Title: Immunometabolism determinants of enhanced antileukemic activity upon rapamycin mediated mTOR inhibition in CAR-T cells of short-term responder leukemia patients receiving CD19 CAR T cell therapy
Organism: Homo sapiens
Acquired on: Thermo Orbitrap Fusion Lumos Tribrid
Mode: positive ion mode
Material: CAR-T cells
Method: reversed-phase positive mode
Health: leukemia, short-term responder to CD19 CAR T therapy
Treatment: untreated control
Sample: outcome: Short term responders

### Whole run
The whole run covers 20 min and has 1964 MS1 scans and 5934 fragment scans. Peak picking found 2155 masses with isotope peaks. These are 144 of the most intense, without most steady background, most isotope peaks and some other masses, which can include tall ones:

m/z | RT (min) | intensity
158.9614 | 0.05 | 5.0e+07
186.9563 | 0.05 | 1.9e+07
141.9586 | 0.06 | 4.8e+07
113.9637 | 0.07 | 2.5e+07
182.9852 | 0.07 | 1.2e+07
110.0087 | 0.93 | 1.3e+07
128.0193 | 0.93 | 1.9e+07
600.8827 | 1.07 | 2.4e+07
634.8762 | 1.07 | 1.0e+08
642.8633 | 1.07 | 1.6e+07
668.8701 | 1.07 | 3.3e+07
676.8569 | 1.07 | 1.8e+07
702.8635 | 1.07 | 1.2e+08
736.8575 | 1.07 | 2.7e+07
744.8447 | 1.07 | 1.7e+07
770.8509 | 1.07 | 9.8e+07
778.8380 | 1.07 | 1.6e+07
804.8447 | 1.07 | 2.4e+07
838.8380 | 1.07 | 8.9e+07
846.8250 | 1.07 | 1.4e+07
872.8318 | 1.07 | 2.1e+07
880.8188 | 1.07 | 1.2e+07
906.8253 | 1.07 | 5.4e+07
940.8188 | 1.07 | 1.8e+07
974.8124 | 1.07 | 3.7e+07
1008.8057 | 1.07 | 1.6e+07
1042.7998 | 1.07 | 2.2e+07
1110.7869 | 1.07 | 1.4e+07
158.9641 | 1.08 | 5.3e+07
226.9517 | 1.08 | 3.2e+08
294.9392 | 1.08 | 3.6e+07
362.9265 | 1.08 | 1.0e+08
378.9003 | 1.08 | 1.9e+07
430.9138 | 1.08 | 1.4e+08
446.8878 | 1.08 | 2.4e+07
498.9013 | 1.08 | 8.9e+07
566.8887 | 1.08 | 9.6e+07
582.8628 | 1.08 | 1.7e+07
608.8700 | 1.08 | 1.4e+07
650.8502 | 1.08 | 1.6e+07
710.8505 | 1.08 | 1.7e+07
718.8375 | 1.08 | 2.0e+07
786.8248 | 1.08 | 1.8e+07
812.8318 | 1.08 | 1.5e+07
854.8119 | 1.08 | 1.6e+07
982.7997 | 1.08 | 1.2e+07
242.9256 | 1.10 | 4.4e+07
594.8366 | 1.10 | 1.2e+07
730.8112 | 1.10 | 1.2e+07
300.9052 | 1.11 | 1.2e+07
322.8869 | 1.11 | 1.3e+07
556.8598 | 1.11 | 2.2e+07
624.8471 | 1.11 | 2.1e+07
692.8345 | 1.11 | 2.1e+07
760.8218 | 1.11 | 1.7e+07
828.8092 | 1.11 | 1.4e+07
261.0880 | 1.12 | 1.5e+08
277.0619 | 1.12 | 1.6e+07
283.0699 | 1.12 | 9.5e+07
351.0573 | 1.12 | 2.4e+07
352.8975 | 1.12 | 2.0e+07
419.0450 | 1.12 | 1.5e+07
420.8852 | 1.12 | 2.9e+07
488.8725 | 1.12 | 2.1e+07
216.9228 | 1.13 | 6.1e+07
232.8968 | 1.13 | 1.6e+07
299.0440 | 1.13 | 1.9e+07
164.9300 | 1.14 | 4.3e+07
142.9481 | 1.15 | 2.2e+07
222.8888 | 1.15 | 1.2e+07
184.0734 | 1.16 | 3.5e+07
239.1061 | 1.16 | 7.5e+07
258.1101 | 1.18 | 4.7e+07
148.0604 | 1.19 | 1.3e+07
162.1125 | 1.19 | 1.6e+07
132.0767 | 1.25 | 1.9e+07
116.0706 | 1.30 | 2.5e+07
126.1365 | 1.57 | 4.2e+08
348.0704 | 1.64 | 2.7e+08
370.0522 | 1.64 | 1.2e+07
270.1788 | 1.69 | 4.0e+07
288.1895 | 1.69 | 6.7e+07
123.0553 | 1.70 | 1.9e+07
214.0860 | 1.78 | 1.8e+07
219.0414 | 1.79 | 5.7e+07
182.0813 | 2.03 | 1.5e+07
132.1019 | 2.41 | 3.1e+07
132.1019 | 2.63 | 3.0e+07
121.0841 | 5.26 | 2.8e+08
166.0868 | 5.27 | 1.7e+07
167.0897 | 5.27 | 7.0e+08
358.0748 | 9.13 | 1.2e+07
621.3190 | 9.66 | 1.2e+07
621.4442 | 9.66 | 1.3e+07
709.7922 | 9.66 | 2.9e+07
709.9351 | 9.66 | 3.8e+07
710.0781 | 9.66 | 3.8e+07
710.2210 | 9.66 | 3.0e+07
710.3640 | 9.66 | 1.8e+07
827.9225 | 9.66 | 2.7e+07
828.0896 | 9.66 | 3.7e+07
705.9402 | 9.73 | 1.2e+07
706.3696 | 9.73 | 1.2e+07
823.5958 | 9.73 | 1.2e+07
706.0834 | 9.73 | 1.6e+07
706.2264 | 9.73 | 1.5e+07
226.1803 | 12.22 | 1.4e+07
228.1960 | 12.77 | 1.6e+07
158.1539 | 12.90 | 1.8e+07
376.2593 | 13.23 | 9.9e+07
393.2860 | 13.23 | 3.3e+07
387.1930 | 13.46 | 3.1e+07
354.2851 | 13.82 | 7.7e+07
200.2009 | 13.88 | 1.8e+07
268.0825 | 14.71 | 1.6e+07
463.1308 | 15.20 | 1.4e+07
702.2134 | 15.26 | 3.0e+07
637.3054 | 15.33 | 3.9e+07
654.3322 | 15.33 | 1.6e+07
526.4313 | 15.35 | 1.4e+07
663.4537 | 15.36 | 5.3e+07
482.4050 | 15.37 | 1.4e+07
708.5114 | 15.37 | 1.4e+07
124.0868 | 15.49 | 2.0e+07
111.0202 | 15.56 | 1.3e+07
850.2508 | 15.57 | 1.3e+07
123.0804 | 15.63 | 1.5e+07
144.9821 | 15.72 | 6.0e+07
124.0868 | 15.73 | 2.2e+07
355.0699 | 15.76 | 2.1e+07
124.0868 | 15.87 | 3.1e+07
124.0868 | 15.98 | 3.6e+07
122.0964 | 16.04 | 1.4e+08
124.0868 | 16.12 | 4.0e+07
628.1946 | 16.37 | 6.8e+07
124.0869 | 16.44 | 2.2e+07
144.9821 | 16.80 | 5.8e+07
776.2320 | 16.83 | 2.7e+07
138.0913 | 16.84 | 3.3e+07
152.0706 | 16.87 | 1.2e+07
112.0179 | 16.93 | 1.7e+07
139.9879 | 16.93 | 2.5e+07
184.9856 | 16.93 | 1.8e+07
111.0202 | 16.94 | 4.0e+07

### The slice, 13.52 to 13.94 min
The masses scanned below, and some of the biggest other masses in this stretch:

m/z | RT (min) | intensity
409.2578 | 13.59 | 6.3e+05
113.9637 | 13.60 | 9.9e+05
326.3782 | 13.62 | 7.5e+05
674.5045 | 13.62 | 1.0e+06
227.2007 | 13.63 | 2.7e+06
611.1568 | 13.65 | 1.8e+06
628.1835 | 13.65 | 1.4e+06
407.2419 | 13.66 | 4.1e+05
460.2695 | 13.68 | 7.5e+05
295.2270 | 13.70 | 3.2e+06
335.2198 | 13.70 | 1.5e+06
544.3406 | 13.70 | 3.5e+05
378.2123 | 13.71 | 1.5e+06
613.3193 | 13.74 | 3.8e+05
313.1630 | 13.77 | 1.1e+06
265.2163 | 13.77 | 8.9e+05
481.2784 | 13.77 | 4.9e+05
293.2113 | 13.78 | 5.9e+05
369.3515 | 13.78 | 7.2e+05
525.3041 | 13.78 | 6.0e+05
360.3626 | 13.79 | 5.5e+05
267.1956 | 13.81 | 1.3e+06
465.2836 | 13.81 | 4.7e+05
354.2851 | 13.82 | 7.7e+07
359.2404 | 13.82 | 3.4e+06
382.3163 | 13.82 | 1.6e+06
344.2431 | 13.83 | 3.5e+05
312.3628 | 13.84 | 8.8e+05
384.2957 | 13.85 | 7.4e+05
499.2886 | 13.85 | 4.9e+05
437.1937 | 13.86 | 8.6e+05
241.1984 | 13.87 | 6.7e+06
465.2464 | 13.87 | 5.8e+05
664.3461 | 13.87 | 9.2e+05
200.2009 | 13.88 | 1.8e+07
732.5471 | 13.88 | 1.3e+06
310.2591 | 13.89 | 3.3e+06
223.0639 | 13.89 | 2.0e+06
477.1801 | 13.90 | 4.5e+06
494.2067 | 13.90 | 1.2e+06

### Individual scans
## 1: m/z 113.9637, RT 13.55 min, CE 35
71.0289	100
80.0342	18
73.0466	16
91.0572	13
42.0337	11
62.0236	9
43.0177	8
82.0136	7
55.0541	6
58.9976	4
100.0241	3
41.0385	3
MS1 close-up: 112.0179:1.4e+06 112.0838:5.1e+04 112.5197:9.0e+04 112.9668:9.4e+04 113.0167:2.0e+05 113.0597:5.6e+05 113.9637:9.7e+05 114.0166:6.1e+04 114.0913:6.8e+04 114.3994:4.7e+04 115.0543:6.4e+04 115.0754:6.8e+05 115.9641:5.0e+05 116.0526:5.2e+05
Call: Unassigned.

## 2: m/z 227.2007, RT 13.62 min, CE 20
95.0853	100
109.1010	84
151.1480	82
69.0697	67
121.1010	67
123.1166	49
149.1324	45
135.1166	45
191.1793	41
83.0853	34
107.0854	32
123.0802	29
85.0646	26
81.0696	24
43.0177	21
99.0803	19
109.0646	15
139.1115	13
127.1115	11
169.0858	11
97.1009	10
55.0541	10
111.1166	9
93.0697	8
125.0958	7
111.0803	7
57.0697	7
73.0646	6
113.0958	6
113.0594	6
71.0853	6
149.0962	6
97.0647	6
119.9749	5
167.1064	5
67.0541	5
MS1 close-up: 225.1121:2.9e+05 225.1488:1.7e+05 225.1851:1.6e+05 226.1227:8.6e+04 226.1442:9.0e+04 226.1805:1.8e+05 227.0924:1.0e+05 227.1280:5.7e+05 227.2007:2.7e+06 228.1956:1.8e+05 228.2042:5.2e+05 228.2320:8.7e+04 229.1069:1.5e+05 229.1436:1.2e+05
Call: Likely formula C14H26O2 ([M+H]+, ion C14H27O2+).
Assigned peaks: 191.1793 = C14H23+; 151.1480 = C11H19+; 149.1324 = C11H17+; 139.1115 = C9H15O+; 127.1115 = C8H15O+; 125.0958 = C8H13O+; 123.1166 = C9H15+; 123.0802 = C8H11O+; 121.1010 = C9H13+; 113.0958 = C7H13O+; 113.0594 = C6H9O2+; 111.1166 = C8H15+; 111.0803 = C7H11O+; 109.1010 = C8H13+; 109.0646 = C7H9O+; 107.0854 = C8H11+; 99.0803 = C6H11O+; 97.1009 = C7H13+; 97.0647 = C6H9O+; 95.0853 = C7H11+; 93.0697 = C7H9+; 85.0646 = C5H9O+; 83.0853 = C6H11+; 81.0696 = C6H9+; 73.0646 = C4H9O+; 71.0853 = C5H11+; 69.0697 = C5H9+; 67.0541 = C5H7+; 57.0697 = C4H9+; 55.0541 = C4H7+; 43.0177 = C2H3O+

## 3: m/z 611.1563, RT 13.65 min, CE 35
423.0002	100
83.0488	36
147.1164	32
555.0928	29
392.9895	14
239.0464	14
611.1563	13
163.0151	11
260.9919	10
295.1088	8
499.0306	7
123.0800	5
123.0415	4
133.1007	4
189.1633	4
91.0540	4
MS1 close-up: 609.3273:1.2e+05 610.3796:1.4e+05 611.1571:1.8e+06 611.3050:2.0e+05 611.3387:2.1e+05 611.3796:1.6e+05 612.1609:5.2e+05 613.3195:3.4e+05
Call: Neutral losses: C4H8 to 555.0928. Low-mass fragments fit 147.1164 C11H15+, 123.0800 C8H11O+, 83.0488 C5H7O+.

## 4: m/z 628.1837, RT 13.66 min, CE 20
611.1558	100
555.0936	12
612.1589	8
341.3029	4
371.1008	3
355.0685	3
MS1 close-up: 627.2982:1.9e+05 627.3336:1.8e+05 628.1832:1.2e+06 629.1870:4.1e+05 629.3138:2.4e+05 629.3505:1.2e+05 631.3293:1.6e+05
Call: Formula candidates: C28H32F2NO13+ 0.14. Neutral losses: NH3 to 611.1558.

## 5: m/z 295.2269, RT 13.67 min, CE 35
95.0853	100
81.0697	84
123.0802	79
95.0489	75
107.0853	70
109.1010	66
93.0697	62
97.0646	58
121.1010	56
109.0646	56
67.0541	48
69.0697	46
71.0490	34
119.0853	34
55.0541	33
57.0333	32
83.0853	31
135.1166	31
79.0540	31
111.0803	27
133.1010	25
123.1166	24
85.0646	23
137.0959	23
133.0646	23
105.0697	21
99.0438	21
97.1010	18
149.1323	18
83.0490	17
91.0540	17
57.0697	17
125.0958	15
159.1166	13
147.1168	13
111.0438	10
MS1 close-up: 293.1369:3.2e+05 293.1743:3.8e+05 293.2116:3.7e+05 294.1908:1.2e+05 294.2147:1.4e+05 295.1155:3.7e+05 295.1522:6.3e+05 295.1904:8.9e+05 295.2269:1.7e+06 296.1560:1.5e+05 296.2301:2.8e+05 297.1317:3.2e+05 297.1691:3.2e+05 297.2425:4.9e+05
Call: The ion is C18H31O3+.
Assigned peaks: 159.1166 = C12H15+; 149.1323 = C11H17+; 147.1168 = C11H15+; 137.0959 = C9H13O+; 135.1166 = C10H15+; 133.1010 = C10H13+; 133.0646 = C9H9O+; 125.0958 = C8H13O+; 123.1166 = C9H15+; 123.0802 = C8H11O+; 121.1010 = C9H13+; 119.0853 = C9H11+; 111.0803 = C7H11O+; 111.0438 = C6H7O2+; 109.1010 = C8H13+; 109.0646 = C7H9O+; 107.0853 = C8H11+; 105.0697 = C8H9+; 99.0438 = C5H7O2+; 97.1010 = C7H13+; 97.0646 = C6H9O+; 95.0853 = C7H11+; 95.0489 = C6H7O+; 93.0697 = C7H9+; 91.0540 = C7H7+; 85.0646 = C5H9O+; 83.0853 = C6H11+; 83.0490 = C5H7O+; 81.0697 = C6H9+; 79.0540 = C6H7+; 71.0490 = C4H7O+; 69.0697 = C5H9+; 67.0541 = C5H7+; 57.0697 = C4H9+; 57.0333 = C3H5O+; 55.0541 = C4H7+

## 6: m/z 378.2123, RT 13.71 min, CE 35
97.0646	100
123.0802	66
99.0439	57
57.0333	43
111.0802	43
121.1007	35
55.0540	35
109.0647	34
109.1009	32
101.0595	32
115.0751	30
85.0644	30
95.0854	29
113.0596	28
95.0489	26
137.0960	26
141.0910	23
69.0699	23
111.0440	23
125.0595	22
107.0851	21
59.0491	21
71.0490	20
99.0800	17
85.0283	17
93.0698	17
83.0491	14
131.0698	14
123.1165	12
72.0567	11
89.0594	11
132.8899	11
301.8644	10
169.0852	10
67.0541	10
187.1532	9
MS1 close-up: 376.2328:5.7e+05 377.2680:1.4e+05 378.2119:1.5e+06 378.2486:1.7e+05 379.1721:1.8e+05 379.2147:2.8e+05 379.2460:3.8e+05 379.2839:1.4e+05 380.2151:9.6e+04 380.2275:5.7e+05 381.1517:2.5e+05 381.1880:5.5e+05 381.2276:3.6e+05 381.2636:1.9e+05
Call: Likely formula C17H28O8 ([M+NH4]+, ion C17H32NO8+).
Assigned peaks: 169.0852 = C9H13O3+; 141.0910 = C8H13O2+; 137.0960 = C9H13O+; 131.0698 = C6H11O3+; 125.0595 = C7H9O2+; 123.1165 = C9H15+; 123.0802 = C8H11O+; 121.1007 = C9H13+; 115.0751 = C6H11O2+; 113.0596 = C6H9O2+; 111.0802 = C7H11O+; 111.0440 = C6H7O2+; 109.1009 = C8H13+; 109.0647 = C7H9O+; 107.0851 = C8H11+; 101.0595 = C5H9O2+; 99.0800 = C6H11O+; 99.0439 = C5H7O2+; 97.0646 = C6H9O+; 95.0854 = C7H11+; 95.0489 = C6H7O+; 93.0698 = C7H9+; 89.0594 = C4H9O2+; 85.0644 = C5H9O+; 85.0283 = C4H5O2+; 83.0491 = C5H7O+; 71.0490 = C4H7O+; 69.0699 = C5H9+; 67.0541 = C5H7+; 59.0491 = C3H7O+; 57.0333 = C3H5O+; 55.0540 = C4H7+

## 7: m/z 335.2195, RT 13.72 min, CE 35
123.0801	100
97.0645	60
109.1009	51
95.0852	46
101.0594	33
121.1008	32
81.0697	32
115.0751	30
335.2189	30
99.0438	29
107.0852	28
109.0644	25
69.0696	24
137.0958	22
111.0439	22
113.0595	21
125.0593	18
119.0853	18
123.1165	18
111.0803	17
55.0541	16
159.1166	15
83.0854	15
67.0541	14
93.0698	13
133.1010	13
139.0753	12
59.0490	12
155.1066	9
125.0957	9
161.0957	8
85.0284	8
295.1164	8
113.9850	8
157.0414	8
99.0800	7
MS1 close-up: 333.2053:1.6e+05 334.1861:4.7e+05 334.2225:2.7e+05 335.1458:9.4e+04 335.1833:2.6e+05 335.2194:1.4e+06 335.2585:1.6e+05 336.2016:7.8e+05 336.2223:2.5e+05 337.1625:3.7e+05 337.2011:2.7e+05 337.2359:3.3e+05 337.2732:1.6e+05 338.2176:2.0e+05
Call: Ion formula probably C18H32NaO4+. Another ion of the same compound would help confirm this.
Assigned peaks: 335.2189 = C18H32NaO4+ precursor; 161.0957 = C11H13O+; 159.1166 = C12H15+; 155.1066 = C9H15O2+; 139.0753 = C8H11O2+; 137.0958 = C9H13O+; 133.1010 = C10H13+; 125.0957 = C8H13O+; 125.0593 = C7H9O2+; 123.1165 = C9H15+; 123.0801 = C8H11O+; 121.1008 = C9H13+; 119.0853 = C9H11+; 115.0751 = C6H11O2+; 113.0595 = C6H9O2+; 111.0803 = C7H11O+; 111.0439 = C6H7O2+; 109.1009 = C8H13+; 109.0644 = C7H9O+; 107.0852 = C8H11+; 101.0594 = C5H9O2+; 99.0800 = C6H11O+; 99.0438 = C5H7O2+; 97.0645 = C6H9O+; 95.0852 = C7H11+; 93.0698 = C7H9+; 85.0284 = C4H5O2+; 83.0854 = C6H11+; 81.0697 = C6H9+; 69.0696 = C5H9+; 67.0541 = C5H7+; 59.0490 = C3H7O+; 55.0541 = C4H7+

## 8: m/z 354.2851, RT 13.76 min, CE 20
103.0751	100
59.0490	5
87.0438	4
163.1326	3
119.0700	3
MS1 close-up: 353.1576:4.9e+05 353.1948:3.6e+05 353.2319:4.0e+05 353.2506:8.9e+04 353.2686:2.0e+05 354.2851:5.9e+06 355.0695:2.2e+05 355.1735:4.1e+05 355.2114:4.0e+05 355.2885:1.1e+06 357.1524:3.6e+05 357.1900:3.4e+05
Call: Likely formula C17H36O6 ([M+NH4]+, ion C17H40NO6+). Likely class: Organooxygen compounds.
Assigned peaks: 103.0751 = C5H11O2+; 59.0490 = C3H7O+
Structure candidates for C17H36O6 [M+NH4]+, most likely first: CCCCOCCOCCOCOCCOCCOCCCC: 0.42; something else: 0.58

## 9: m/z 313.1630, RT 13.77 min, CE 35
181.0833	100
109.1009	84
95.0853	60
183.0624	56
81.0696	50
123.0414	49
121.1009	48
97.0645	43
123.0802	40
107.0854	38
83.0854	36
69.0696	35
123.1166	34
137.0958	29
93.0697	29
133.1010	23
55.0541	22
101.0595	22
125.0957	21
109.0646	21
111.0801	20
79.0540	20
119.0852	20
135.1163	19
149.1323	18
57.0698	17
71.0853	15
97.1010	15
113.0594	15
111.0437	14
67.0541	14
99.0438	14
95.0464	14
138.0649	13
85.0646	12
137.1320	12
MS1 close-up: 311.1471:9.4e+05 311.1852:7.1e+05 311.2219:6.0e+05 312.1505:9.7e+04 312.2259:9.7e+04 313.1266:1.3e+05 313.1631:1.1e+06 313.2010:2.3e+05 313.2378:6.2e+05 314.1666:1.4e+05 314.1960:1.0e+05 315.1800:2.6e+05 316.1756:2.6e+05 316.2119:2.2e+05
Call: Likely formula C14H26O6 ([M+Na]+, ion C14H26NaO6+).
Assigned peaks: 183.0624 = C7H12NaO4+; 181.0833 = C8H14NaO3+; 149.1323 = C11H17+; 137.1320 = C10H17+; 137.0958 = C9H13O+; 135.1163 = C10H15+; 133.1010 = C10H13+; 125.0957 = C8H13O+; 123.1166 = C9H15+; 123.0802 = C8H11O+; 123.0414 = C5H8NaO2+; 121.1009 = C9H13+; 119.0852 = C9H11+; 113.0594 = C6H9O2+; 111.0801 = C7H11O+; 111.0437 = C6H7O2+; 109.1009 = C8H13+; 109.0646 = C7H9O+; 107.0854 = C8H11+; 101.0595 = C5H9O2+; 99.0438 = C5H7O2+; 97.1010 = C7H13+; 97.0645 = C6H9O+; 95.0853 = C7H11+; 95.0464 = C4H8NaO+; 93.0697 = C7H9+; 85.0646 = C5H9O+; 83.0854 = C6H11+; 81.0696 = C6H9+; 79.0540 = C6H7+; 71.0853 = C5H11+; 69.0696 = C5H9+; 67.0541 = C5H7+; 57.0698 = C4H9+; 55.0541 = C4H7+

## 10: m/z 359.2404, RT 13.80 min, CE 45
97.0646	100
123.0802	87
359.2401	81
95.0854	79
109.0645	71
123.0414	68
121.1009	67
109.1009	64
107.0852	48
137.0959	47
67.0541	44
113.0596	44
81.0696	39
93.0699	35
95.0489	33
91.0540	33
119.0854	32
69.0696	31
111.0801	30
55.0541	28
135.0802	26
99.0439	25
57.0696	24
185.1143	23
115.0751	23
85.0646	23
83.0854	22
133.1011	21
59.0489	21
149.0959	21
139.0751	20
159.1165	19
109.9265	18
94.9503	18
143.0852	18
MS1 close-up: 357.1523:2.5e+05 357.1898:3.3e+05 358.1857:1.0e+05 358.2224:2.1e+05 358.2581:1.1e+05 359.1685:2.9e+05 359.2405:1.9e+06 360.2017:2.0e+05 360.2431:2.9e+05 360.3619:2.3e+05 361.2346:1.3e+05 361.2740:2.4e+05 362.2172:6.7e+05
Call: Comes out with scan 8, and together they fit one molecule, C17H36O6, as [M+NH4]+ there and [M+Na]+ here. The ion is then C17H36NaO6+.
Assigned peaks: 359.2401 = C17H36NaO6+ precursor; 185.1143 = C8H18NaO3+; 159.1165 = C12H15+; 149.0959 = C10H13O+; 143.0852 = C11H11+; 139.0751 = C8H11O2+; 137.0959 = C9H13O+; 135.0802 = C9H11O+; 133.1011 = C10H13+; 123.0802 = C8H11O+; 121.1009 = C9H13+; 119.0854 = C9H11+; 115.0751 = C6H11O2+; 113.0596 = C6H9O2+; 111.0801 = C7H11O+; 109.1009 = C8H13+; 109.0645 = C7H9O+; 107.0852 = C8H11+; 99.0439 = C5H7O2+; 97.0646 = C6H9O+; 95.0854 = C7H11+; 95.0489 = C6H7O+; 93.0699 = C7H9+; 91.0540 = C7H7+; 85.0646 = C5H9O+; 83.0854 = C6H11+; 81.0696 = C6H9+; 69.0696 = C5H9+; 67.0541 = C5H7+; 59.0489 = C3H7O+; 57.0696 = C4H9+; 55.0541 = C4H7+

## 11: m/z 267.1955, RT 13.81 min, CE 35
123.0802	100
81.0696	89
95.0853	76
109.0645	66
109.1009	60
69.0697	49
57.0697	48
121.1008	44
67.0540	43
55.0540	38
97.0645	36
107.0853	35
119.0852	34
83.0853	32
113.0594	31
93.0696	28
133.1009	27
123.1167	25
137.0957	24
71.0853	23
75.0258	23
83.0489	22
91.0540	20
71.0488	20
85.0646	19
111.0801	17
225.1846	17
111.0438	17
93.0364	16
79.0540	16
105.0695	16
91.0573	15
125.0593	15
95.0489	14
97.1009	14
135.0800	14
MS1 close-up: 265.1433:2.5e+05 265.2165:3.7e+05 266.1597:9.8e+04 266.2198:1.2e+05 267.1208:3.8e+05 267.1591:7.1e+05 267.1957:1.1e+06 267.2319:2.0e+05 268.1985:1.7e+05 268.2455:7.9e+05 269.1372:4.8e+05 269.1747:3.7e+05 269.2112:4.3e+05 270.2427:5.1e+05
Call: Likely formula C16H26O3 ([M+H]+, ion C16H27O3+). The spectrum may be mixed.
Assigned peaks: 225.1846 = C14H25O2+; 137.0957 = C9H13O+; 135.0800 = C9H11O+; 133.1009 = C10H13+; 125.0593 = C7H9O2+; 123.1167 = C9H15+; 123.0802 = C8H11O+; 121.1008 = C9H13+; 119.0852 = C9H11+; 113.0594 = C6H9O2+; 111.0801 = C7H11O+; 111.0438 = C6H7O2+; 109.1009 = C8H13+; 109.0645 = C7H9O+; 107.0853 = C8H11+; 105.0695 = C8H9+; 97.1009 = C7H13+; 97.0645 = C6H9O+; 95.0853 = C7H11+; 95.0489 = C6H7O+; 93.0696 = C7H9+; 91.0540 = C7H7+; 85.0646 = C5H9O+; 83.0853 = C6H11+; 83.0489 = C5H7O+; 81.0696 = C6H9+; 79.0540 = C6H7+; 71.0853 = C5H11+; 71.0488 = C4H7O+; 69.0697 = C5H9+; 67.0540 = C5H7+; 57.0697 = C4H9+; 55.0540 = C4H7+

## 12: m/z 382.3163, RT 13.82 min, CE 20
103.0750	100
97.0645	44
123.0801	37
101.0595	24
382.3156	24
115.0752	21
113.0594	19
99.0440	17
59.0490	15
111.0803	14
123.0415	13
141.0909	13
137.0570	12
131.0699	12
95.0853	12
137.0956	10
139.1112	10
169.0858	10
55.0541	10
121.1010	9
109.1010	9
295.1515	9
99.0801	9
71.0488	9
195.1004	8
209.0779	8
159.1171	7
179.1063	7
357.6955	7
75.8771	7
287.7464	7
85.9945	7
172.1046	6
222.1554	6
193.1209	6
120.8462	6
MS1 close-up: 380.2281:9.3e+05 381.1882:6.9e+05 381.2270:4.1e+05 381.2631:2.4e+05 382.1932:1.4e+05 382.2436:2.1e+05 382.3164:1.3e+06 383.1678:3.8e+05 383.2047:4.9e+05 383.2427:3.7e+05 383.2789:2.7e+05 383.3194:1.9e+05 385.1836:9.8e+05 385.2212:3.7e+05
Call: Ion formula probably C19H44NO6+. The call may need more than this one scan.
Assigned peaks: 382.3156 = C19H44NO6+ precursor; 179.1063 = C11H15O2+; 169.0858 = C9H13O3+; 159.1171 = C12H15+; 141.0909 = C8H13O2+; 139.1112 = C9H15O+; 137.0956 = C9H13O+; 131.0699 = C6H11O3+; 123.0801 = C8H11O+; 121.1010 = C9H13+; 115.0752 = C6H11O2+; 113.0594 = C6H9O2+; 111.0803 = C7H11O+; 109.1010 = C8H13+; 103.0750 = C5H11O2+; 101.0595 = C5H9O2+; 99.0801 = C6H11O+; 99.0440 = C5H7O2+; 97.0645 = C6H9O+; 95.0853 = C7H11+; 71.0488 = C4H7O+; 59.0490 = C3H7O+; 55.0541 = C4H7+

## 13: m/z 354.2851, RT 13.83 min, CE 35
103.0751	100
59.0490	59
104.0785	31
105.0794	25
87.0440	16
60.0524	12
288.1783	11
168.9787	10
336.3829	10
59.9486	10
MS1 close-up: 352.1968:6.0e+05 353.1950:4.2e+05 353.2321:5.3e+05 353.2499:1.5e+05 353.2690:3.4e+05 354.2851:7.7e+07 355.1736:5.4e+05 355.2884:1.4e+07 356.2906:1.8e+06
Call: Likely formula C17H36O6 ([M+NH4]+, ion C17H40NO6+). Likely class: Organooxygen compounds. This scan alone may not settle the call.
Assigned peaks: 103.0751 = C5H11O2+; 87.0440 = C4H7O2+; 59.0490 = C3H7O+
Structure candidates for C17H36O6 [M+NH4]+, most likely first: CCCCOCCOCCOCOCCOCCOCCCC: 0.38; something else: 0.62

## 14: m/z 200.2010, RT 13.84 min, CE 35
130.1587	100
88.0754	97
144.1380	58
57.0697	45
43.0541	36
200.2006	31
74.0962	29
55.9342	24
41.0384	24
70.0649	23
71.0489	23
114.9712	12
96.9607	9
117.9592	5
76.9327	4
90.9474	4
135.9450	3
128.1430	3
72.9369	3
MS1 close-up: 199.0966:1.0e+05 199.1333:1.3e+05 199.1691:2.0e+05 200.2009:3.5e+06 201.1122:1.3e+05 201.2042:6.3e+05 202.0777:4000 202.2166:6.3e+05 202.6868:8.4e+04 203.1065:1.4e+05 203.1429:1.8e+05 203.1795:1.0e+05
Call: Likely formula C12H25NO ([M+H]+, ion C12H26NO+).
Assigned peaks: 200.2006 = C12H26NO+ precursor; 144.1380 = C8H18NO+; 130.1587 = C8H20N+; 88.0754 = C4H10NO+; 74.0962 = C4H12N+; 71.0489 = C4H7O+; 70.0649 = C4H8N+; 57.0697 = C4H9+; 43.0541 = C3H7+; 41.0384 = C3H5+
Structure candidates for C12H25NO [M+H]+, most likely first: N,N-dibutylbutanamide, CCCCN(CCCC)C(=O)CCC: 0.47; something else: 0.53

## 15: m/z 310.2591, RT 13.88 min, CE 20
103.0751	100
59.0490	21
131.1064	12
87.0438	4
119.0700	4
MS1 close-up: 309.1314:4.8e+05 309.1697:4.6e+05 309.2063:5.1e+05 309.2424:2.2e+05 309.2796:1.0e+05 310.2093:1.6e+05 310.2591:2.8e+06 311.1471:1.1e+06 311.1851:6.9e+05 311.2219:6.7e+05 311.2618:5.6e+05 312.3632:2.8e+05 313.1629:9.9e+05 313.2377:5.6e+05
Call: Likely formula C15H32O5 ([M+NH4]+, ion C15H36NO5+). Likely class: Organooxygen compounds.
Assigned peaks: 131.1064 = C7H15O2+; 103.0751 = C5H11O2+; 87.0438 = C4H7O2+; 59.0490 = C3H7O+
Structure candidates for C15H32O5 [M+NH4]+, most likely first: CCCCOCCOCCOCOCCOCCCC (in silico): 0.19; something else: 0.81

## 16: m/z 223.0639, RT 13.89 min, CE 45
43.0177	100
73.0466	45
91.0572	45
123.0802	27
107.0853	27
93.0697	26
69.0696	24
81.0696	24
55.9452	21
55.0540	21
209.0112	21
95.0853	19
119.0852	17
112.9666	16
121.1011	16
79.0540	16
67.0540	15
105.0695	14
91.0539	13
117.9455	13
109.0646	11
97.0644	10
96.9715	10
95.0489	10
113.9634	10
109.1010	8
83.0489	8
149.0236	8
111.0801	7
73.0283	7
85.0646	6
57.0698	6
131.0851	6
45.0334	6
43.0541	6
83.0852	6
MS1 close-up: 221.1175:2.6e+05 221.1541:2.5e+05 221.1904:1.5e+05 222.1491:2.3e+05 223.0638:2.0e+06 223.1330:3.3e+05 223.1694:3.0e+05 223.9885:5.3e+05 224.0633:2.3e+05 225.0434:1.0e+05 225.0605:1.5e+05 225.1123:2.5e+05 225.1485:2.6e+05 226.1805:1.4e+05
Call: Low-mass fragments fit 131.0851 C10H11+, 119.0852 C9H11+, 111.0801 C7H11O+, 109.0646 C7H9O+, 107.0853 C8H11+, 105.0695 C8H9+, 97.0644 C6H9O+, 95.0853 C7H11+, 95.0489 C6H7O+, 93.0697 C7H9+, 91.0539 C7H7+, 85.0646 C5H9O+, 83.0852 C6H11+, 83.0489 C5H7O+, 81.0696 C6H9+, 79.0540 C6H7+, 73.0283 C3H5O2+, 69.0696 C5H9+, 67.0540 C5H7+, 57.0698 C4H9+, 55.0540 C4H7+, 45.0334 C2H5O+, 43.0541 C3H7+, 43.0177 C2H3O+.

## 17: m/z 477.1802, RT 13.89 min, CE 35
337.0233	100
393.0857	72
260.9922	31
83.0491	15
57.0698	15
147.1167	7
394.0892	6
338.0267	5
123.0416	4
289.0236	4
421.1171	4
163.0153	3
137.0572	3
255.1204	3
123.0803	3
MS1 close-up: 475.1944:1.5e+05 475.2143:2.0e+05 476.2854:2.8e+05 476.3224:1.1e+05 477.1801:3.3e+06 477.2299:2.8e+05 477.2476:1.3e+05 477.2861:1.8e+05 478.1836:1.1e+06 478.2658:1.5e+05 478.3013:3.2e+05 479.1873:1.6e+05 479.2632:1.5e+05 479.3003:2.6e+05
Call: Likely formula C21H34O8P2 ([M+H]+, ion C21H35O8P2+).
Assigned peaks: 393.0857 = C15H23O8P2+; 337.0233 = C11H15O8P2+; 260.9922 = C5H11O8P2+; 147.1167 = C11H15+; 83.0491 = C5H7O+; 57.0698 = C4H9+
Structure candidates for C21H34O8P2 [M+H]+, most likely first: CCOP1(=O)OCC2(CO1)COP(=O)(Oc1ccc(C(C)(C)C)cc1C(C)(C)C)OC2 (in silico): 0.11; CCOP1(=O)OCC2(CO1)COP(=O)(Oc1c(C(C)(C)C)cccc1C(C)(C)C)OC2 (in silico): 0.04; something else: 0.85

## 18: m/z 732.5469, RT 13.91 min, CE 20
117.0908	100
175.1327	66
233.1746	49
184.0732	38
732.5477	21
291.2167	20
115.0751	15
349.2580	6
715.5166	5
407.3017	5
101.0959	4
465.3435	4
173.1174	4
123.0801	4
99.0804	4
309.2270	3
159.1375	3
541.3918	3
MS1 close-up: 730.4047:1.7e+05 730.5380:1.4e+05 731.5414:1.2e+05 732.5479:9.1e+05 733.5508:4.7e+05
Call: Low-mass fragments fit 117.0908 C6H13O2+, 115.0751 C6H11O2+.

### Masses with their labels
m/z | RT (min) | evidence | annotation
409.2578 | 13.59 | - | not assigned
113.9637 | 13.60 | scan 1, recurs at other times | not assigned (perhaps background, or a peak's tail)
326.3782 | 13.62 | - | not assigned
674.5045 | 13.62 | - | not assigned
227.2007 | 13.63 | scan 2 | probably C14H26O2 [M+H]+
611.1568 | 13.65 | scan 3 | not assigned
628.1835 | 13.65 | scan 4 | not assigned
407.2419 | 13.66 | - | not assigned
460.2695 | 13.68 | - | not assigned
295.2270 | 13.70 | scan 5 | C18H31O3+
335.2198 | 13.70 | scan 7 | tentatively C18H32NaO4+
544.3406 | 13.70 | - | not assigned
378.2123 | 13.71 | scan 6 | probably C17H28O8 [M+NH4]+
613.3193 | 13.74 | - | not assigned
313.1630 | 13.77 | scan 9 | probably C14H26O6 [M+Na]+
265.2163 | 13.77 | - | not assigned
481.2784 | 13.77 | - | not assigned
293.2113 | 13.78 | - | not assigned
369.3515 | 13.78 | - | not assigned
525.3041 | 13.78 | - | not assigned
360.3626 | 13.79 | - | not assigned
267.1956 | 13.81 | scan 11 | probably C16H26O3 [M+H]+ (the spectrum may be mixed)
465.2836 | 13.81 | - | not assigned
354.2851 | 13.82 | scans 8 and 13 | probably C17H36O6 [M+NH4]+
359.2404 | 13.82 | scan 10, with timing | probably [M+Na]+ of the molecule that gives 354.2851 (C17H36O6)
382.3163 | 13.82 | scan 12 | tentatively C19H44NO6+
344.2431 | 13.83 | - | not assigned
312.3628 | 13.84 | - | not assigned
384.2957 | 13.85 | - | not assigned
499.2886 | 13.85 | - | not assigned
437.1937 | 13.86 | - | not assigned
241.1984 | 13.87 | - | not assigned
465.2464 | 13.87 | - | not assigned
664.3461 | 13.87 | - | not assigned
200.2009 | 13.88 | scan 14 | probably C12H25NO [M+H]+
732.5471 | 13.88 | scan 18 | not assigned
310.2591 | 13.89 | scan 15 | probably C15H32O5 [M+NH4]+
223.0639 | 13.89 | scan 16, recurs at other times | not assigned (perhaps background, or a peak's tail)
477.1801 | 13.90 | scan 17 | probably C21H34O8P2 [M+H]+
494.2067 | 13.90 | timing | probably [M+NH4]+ of the molecule that gives 477.1801 (C21H34O8P2)

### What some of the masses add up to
- At 13.82 min, 2 masses probably come from one molecule, C17H36O6: 354.2851 [M+NH4]+ and 359.2404 [M+Na]+.
- At 13.90 min, 2 masses probably come from one molecule, C21H34O8P2: 477.1801 [M+H]+ and 494.2067 [M+NH4]+.